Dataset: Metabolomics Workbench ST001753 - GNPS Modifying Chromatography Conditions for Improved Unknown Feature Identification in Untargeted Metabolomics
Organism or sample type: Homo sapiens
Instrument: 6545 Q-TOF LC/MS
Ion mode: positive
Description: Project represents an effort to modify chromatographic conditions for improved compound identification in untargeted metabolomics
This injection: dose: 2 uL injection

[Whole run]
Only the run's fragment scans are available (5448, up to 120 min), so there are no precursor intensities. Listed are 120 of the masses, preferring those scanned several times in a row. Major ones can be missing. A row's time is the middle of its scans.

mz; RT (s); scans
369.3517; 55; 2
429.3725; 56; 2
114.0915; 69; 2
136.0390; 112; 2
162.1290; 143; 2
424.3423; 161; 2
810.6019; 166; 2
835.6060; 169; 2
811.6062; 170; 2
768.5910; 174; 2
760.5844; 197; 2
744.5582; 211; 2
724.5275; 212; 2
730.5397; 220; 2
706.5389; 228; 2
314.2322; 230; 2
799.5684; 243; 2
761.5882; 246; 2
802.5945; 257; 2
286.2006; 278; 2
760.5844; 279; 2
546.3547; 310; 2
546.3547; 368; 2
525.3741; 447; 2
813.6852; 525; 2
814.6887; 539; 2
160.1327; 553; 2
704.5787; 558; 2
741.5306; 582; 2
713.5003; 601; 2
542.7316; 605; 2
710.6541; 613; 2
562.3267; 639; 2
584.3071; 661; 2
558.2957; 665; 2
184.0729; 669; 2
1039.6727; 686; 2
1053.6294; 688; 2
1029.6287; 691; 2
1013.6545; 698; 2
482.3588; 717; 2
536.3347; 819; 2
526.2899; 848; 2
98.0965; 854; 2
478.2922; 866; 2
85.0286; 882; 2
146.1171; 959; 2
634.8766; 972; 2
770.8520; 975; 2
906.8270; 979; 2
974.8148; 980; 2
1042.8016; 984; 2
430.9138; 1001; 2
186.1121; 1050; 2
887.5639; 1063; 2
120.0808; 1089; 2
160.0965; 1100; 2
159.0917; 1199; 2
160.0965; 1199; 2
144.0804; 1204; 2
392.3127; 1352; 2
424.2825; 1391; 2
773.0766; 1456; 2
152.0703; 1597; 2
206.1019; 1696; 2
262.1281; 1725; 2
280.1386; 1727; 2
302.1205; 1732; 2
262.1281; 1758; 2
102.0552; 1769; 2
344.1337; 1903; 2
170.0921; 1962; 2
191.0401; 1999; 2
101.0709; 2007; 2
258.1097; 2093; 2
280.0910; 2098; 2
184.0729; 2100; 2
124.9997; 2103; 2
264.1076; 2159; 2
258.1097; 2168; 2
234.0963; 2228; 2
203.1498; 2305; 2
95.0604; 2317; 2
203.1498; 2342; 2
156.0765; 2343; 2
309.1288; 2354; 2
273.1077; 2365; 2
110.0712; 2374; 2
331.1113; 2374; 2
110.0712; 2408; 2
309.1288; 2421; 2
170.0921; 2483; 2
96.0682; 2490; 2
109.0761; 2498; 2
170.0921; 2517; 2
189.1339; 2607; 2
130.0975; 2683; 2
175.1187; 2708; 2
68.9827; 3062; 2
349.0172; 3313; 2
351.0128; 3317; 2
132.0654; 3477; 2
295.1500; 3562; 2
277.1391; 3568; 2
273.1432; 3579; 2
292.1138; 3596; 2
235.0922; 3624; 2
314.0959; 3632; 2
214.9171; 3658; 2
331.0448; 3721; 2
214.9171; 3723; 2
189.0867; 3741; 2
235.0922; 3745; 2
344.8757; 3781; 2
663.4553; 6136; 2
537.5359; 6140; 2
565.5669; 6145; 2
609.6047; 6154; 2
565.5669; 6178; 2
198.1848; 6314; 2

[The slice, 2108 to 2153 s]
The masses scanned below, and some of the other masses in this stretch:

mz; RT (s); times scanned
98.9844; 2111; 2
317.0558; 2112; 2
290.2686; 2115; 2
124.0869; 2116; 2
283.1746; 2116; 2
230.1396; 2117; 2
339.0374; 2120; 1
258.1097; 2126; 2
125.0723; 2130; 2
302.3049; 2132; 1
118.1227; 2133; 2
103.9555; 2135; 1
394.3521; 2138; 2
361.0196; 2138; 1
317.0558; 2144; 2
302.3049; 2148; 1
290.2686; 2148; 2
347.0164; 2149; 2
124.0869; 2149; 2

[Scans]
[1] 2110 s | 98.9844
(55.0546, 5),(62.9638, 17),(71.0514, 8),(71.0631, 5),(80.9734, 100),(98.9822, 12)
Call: Reads as inorganic or metal-containing ion. Estimated probability 0.80.

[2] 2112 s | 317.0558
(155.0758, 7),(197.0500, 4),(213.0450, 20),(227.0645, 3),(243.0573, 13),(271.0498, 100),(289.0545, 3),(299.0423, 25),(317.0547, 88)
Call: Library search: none. Ranked ion formulas (unconfirmed): C10H13N4O6S+, score 0.12. Mass differences fit CH2O2 to 271.0498.

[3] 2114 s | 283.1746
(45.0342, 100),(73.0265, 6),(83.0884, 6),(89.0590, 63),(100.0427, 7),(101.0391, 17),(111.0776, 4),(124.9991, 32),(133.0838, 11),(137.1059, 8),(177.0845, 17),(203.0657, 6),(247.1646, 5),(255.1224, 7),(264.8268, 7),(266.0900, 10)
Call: Likely formula C12H26O7 ([M+H]+, ion C12H27O7+). Estimated probability 0.83. Likely class: Organooxygen compounds. A better scan would help confirm this.
Annotated peaks: 45.0342 = C2H5O+; 89.0590 = C4H9O2+; 101.0391 = C8H5+
Candidates for C12H26O7 [M+H]+, with the chance of each: Hexaethylene glycol, OCCOCCOCCOCCOCCOCCO, p=0.31; none of these, p=0.69

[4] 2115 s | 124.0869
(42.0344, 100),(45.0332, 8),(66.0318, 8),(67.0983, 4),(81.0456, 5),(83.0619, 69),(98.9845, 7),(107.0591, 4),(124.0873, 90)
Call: Ion formula C6H10N3+; adduct and structure open. A better scan would help confirm this. Estimated probability 0.98.
Annotated peaks: 42.0344 = C2H4N+ (C4H6N2 lost); 124.0873 = C6H10N3+ (precursor)

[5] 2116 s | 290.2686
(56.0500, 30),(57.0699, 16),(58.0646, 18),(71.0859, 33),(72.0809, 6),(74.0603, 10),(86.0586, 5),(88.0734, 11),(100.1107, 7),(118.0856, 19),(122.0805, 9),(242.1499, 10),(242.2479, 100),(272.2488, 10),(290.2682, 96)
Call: [M+H]+ of C16H35NO3; a weak lead is N,N-bis(2-hydroxyethyl)dodecan-1-amine oxide, CCCCCCCCCCCC[N+]([O-])(CCO)CCO or something close to it. Estimated probability 0.51. Likely class: Organonitrogen compounds.
Annotated peaks: 56.0500 = C3H6N+; 57.0699 = C4H9+; 58.0646 = C3H8N+; 71.0859 = C5H11+; 72.0809 = C4H10N+; 74.0603 = C3H8NO+; 118.0856 = C5H12NO2+; 122.0805 = C4H12NO3+; 242.2479 = C15H32NO+ (CH4O2 lost); 290.2682 = C16H36NO3+ (precursor)
Candidates for C16H35NO3 [M+H]+, with the chance of each: N,N-bis(2-hydroxyethyl)dodecan-1-amine oxide, CCCCCCCCCCCC[N+]([O-])(CCO)CCO, p=0.30; none of these, p=0.70

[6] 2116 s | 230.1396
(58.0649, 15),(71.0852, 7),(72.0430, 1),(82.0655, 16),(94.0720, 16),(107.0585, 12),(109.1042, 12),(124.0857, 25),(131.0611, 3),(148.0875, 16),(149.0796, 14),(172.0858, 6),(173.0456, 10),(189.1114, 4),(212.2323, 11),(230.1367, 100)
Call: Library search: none. Formula: undetermined. Low-mass fragments fit 172.0858 C10H10N3+, 82.0655 C5H8N+, 71.0852 C5H11+, 58.0649 C3H8N+.

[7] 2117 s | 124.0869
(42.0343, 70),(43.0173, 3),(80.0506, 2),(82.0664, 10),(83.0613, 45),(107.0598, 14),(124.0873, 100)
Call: Ion formula C6H10N3+; adduct and structure open. Estimated probability 1.00.
Annotated peaks: 42.0343 = C2H4N+ (C4H6N2 lost); 107.0598 = C6H7N2+ (NH3 lost); 124.0873 = C6H10N3+ (precursor)

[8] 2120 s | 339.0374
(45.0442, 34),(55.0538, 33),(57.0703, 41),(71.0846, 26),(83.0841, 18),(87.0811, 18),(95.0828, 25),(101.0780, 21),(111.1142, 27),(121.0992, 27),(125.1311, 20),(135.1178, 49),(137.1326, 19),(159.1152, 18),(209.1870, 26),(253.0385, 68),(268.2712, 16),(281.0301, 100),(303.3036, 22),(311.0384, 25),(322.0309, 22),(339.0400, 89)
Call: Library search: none. Formula: undetermined. Low-mass fragments fit 137.1326 C10H17+, 87.0811 C5H11O+, 71.0846 C5H11+, 57.0703 C4H9+, 55.0538 C4H7+.

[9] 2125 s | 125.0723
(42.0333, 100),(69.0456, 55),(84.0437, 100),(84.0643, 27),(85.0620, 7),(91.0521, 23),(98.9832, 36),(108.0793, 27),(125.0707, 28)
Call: Ion formula C6H9N2O+; adduct and structure open. Estimated probability 0.91.
Annotated peaks: 42.0333 = C2H4N+ (C4H5NO lost); 69.0456 = C3H5N2+ (C3H4O lost); 84.0437 = C4H6NO+ (C2H3N lost); 125.0707 = C6H9N2O+ (precursor)

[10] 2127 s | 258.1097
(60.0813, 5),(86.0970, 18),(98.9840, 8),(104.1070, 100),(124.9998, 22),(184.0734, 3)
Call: Glycero-3-phosphocholine, C8H20NO6P, [M+H]+, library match (level 2). SMILES C[N+](C)(C)CCOP(=O)([O-])OCC(O)CO Regioisomers cannot be ruled out by MS2.
Annotated peaks: 60.0813 = C3H10N+; 86.0970 = C5H12N+; 98.9840 = H4O4P+; 104.1070 = C5H14NO+; 124.9998 = C2H6O4P+; 184.0734 = C5H15NO4P+ (C3H6O2 lost)

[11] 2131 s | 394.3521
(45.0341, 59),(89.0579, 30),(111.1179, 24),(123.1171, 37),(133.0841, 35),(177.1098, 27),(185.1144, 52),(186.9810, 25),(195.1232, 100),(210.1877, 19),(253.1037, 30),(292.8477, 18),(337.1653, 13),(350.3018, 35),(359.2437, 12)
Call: Best ion formula, uncertain: C21H48NO5+. This spectrum alone may not be enough to confirm it.

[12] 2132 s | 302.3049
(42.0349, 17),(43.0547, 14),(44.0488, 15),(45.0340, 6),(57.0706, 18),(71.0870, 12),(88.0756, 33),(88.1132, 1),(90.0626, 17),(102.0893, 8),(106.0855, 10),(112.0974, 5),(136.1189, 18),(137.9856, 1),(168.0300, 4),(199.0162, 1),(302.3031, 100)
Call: Ion formula C18H40NO2+; adduct and structure open. Estimated probability 0.99.
Annotated peaks: 43.0547 = C3H7+; 44.0488 = C2H6N+; 45.0340 = C2H5O+; 57.0706 = C4H9+; 88.0756 = C4H10NO+; 106.0855 = C4H12NO2+; 302.3031 = C18H40NO2+ (precursor)

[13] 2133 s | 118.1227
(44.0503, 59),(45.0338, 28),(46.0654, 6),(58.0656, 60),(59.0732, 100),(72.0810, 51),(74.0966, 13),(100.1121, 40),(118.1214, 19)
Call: Likely N,N-Diethylethanolamine, CCN(CC)CCO (C6H15NO, [M+H]+). Estimated probability 0.80. Likely class: Organonitrogen compounds.
Annotated peaks: 44.0503 = C2H6N+ (C4H10O lost); 45.0338 = C2H5O+ (C4H11N lost); 46.0654 = C2H8N+ (C4H8O lost); 58.0656 = C3H8N+ (C3H8O lost); 72.0810 = C4H10N+ (C2H6O lost); 74.0966 = C4H12N+ (C2H4O lost); 100.1121 = C6H14N+ (H2O lost); 118.1214 = C6H16NO+ (precursor)
Candidates for C6H15NO [M+H]+, with the chance of each: N,N-Diethylethanolamine, CCN(CC)CCO, p=0.80; none of these, p=0.20

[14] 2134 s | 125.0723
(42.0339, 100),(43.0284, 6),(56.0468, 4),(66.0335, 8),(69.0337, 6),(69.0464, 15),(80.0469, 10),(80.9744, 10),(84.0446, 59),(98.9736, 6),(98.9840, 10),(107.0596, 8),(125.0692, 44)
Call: Ion formula C6H9N2O+; adduct and structure open. Estimated probability 0.91.
Annotated peaks: 42.0339 = C2H4N+ (C4H5NO lost); 66.0335 = C4H4N+ (C2H5NO lost); 69.0337 = C4H5O+ (C2H4N2 lost); 84.0446 = C4H6NO+ (C2H3N lost); 107.0596 = C6H7N2+ (H2O lost); 125.0692 = C6H9N2O+ (precursor)

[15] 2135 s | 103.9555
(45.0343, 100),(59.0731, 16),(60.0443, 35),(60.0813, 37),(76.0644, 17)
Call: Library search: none. Formula: undetermined.

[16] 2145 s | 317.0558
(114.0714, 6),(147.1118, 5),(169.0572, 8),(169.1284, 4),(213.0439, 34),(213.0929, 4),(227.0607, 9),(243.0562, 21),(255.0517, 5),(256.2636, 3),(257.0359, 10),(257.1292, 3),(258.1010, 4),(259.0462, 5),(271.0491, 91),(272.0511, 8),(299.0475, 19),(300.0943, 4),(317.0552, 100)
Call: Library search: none. Ranked ion formulas (unconfirmed): C15H10FN2O5+, score 0.70. The first would be C15H9FN2O5 as [M+H]+. If C15H10FN2O5+: peaks explained: 299.0475 C15H8FN2O4+, 271.0491 C14H8FN2O3+, 257.0359 C13H6FN2O3+, 243.0562 C13H8FN2O2+, 227.0607 C13H8FN2O+. Mass differences fit CH2O2 to 271.0491, C2H2O3 to 243.0562.

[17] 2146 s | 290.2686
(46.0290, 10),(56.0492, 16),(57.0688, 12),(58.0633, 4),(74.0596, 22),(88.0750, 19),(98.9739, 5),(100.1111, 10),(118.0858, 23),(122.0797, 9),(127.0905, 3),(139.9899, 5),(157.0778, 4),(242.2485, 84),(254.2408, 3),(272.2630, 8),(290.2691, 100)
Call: [M+H]+ of C16H35NO3; a weak lead is N,N-bis(2-hydroxyethyl)dodecan-1-amine oxide, CCCCCCCCCCCC[N+]([O-])(CCO)CCO or something close to it. Estimated probability 0.51. Likely class: Organonitrogen compounds.
Annotated peaks: 46.0290 = CH4NO+; 56.0492 = C3H6N+; 57.0688 = C4H9+; 74.0596 = C3H8NO+; 88.0750 = C4H10NO+; 100.1111 = C6H14N+; 118.0858 = C5H12NO2+; 242.2485 = C15H32NO+ (CH4O2 lost); 290.2691 = C16H36NO3+ (precursor)
Candidates for C16H35NO3 [M+H]+, with the chance of each: N,N-bis(2-hydroxyethyl)dodecan-1-amine oxide, CCCCCCCCCCCC[N+]([O-])(CCO)CCO, p=0.30; none of these, p=0.70

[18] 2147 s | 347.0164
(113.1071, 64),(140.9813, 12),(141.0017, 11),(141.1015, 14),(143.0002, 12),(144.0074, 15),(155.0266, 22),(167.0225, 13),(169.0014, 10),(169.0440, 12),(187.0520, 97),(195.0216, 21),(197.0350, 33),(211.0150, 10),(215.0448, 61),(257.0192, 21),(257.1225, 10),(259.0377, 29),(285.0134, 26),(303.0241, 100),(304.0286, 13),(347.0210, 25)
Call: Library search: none. Formula: undetermined. Low-mass fragments fit 113.1071 C6H13N2+.

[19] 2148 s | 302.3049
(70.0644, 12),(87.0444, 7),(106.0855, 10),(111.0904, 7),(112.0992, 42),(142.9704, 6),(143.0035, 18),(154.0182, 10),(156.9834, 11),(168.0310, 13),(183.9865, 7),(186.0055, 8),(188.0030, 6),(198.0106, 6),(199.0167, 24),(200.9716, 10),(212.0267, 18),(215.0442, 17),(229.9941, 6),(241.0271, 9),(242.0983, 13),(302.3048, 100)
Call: Best ion formula, uncertain: C18H40NO2+. Some main peaks are unassigned, so the spectrum may be mixed.

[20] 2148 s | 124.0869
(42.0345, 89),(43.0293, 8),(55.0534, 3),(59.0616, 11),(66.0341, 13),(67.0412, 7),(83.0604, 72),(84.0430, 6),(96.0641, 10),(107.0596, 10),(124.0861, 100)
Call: Ion formula C6H10N3+; adduct and structure open. Possibly formed in the source. Estimated probability 0.98.
Annotated peaks: 42.0345 = C2H4N+ (C4H6N2 lost); 66.0341 = C4H4N+ (C2H6N2 lost); 83.0604 = C4H7N2+ (C2H3N lost); 107.0596 = C6H7N2+ (NH3 lost); 124.0861 = C6H10N3+ (precursor)

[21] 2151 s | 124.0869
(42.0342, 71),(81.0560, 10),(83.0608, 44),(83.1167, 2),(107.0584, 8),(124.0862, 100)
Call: Ion formula C6H10N3+; adduct and structure open. Possibly formed in the source. Estimated probability 1.00.
Annotated peaks: 42.0342 = C2H4N+ (C4H6N2 lost); 83.0608 = C4H7N2+ (C2H3N lost); 124.0862 = C6H10N3+ (precursor)

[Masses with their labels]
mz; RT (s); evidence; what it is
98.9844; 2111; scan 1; probably an inorganic or metal-containing ion
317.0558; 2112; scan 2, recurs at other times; unknown (perhaps background, or a peak's tail)
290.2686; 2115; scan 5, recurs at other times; tentatively N,N-bis(2-hydroxyethyl)dodecan-1-amine oxide or an isomer, C16H35NO3 [M+H]+, usually a lab contaminant (perhaps background, or a peak's tail)
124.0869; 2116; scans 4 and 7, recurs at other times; probably C6H10N3+ (perhaps background, or a peak's tail)
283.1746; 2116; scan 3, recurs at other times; probably C12H26O7 [M+H]+ (perhaps background, or a peak's tail)
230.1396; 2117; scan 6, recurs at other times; unknown (perhaps background, or a peak's tail)
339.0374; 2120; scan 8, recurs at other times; unknown (perhaps background, or a peak's tail)
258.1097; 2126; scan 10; putatively Glycero-3-phosphocholine, C8H20NO6P [M+H]+
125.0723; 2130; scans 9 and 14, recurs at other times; C6H9N2O+ (perhaps background, or a peak's tail)
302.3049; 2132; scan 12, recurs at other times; C18H40NO2+ (perhaps background, or a peak's tail)
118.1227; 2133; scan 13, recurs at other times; likely N,N-Diethylethanolamine, C6H15NO [M+H]+, usually a lab contaminant (perhaps background, or a peak's tail)
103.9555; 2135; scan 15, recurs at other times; unknown (perhaps background, or a peak's tail)
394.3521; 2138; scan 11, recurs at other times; tentatively C21H48NO5+ (perhaps background, or a peak's tail)
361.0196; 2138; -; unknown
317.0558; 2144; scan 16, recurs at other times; unknown (perhaps background, or a peak's tail)
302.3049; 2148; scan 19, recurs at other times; tentatively C18H40NO2+ (the spectrum may be mixed) (perhaps background, or a peak's tail)
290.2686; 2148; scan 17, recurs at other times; tentatively N,N-bis(2-hydroxyethyl)dodecan-1-amine oxide or an isomer, C16H35NO3 [M+H]+, usually a lab contaminant (perhaps background, or a peak's tail)
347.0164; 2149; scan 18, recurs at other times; unknown (perhaps background, or a peak's tail)
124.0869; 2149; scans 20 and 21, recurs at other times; C6H10N3+ (perhaps background, or a peak's tail)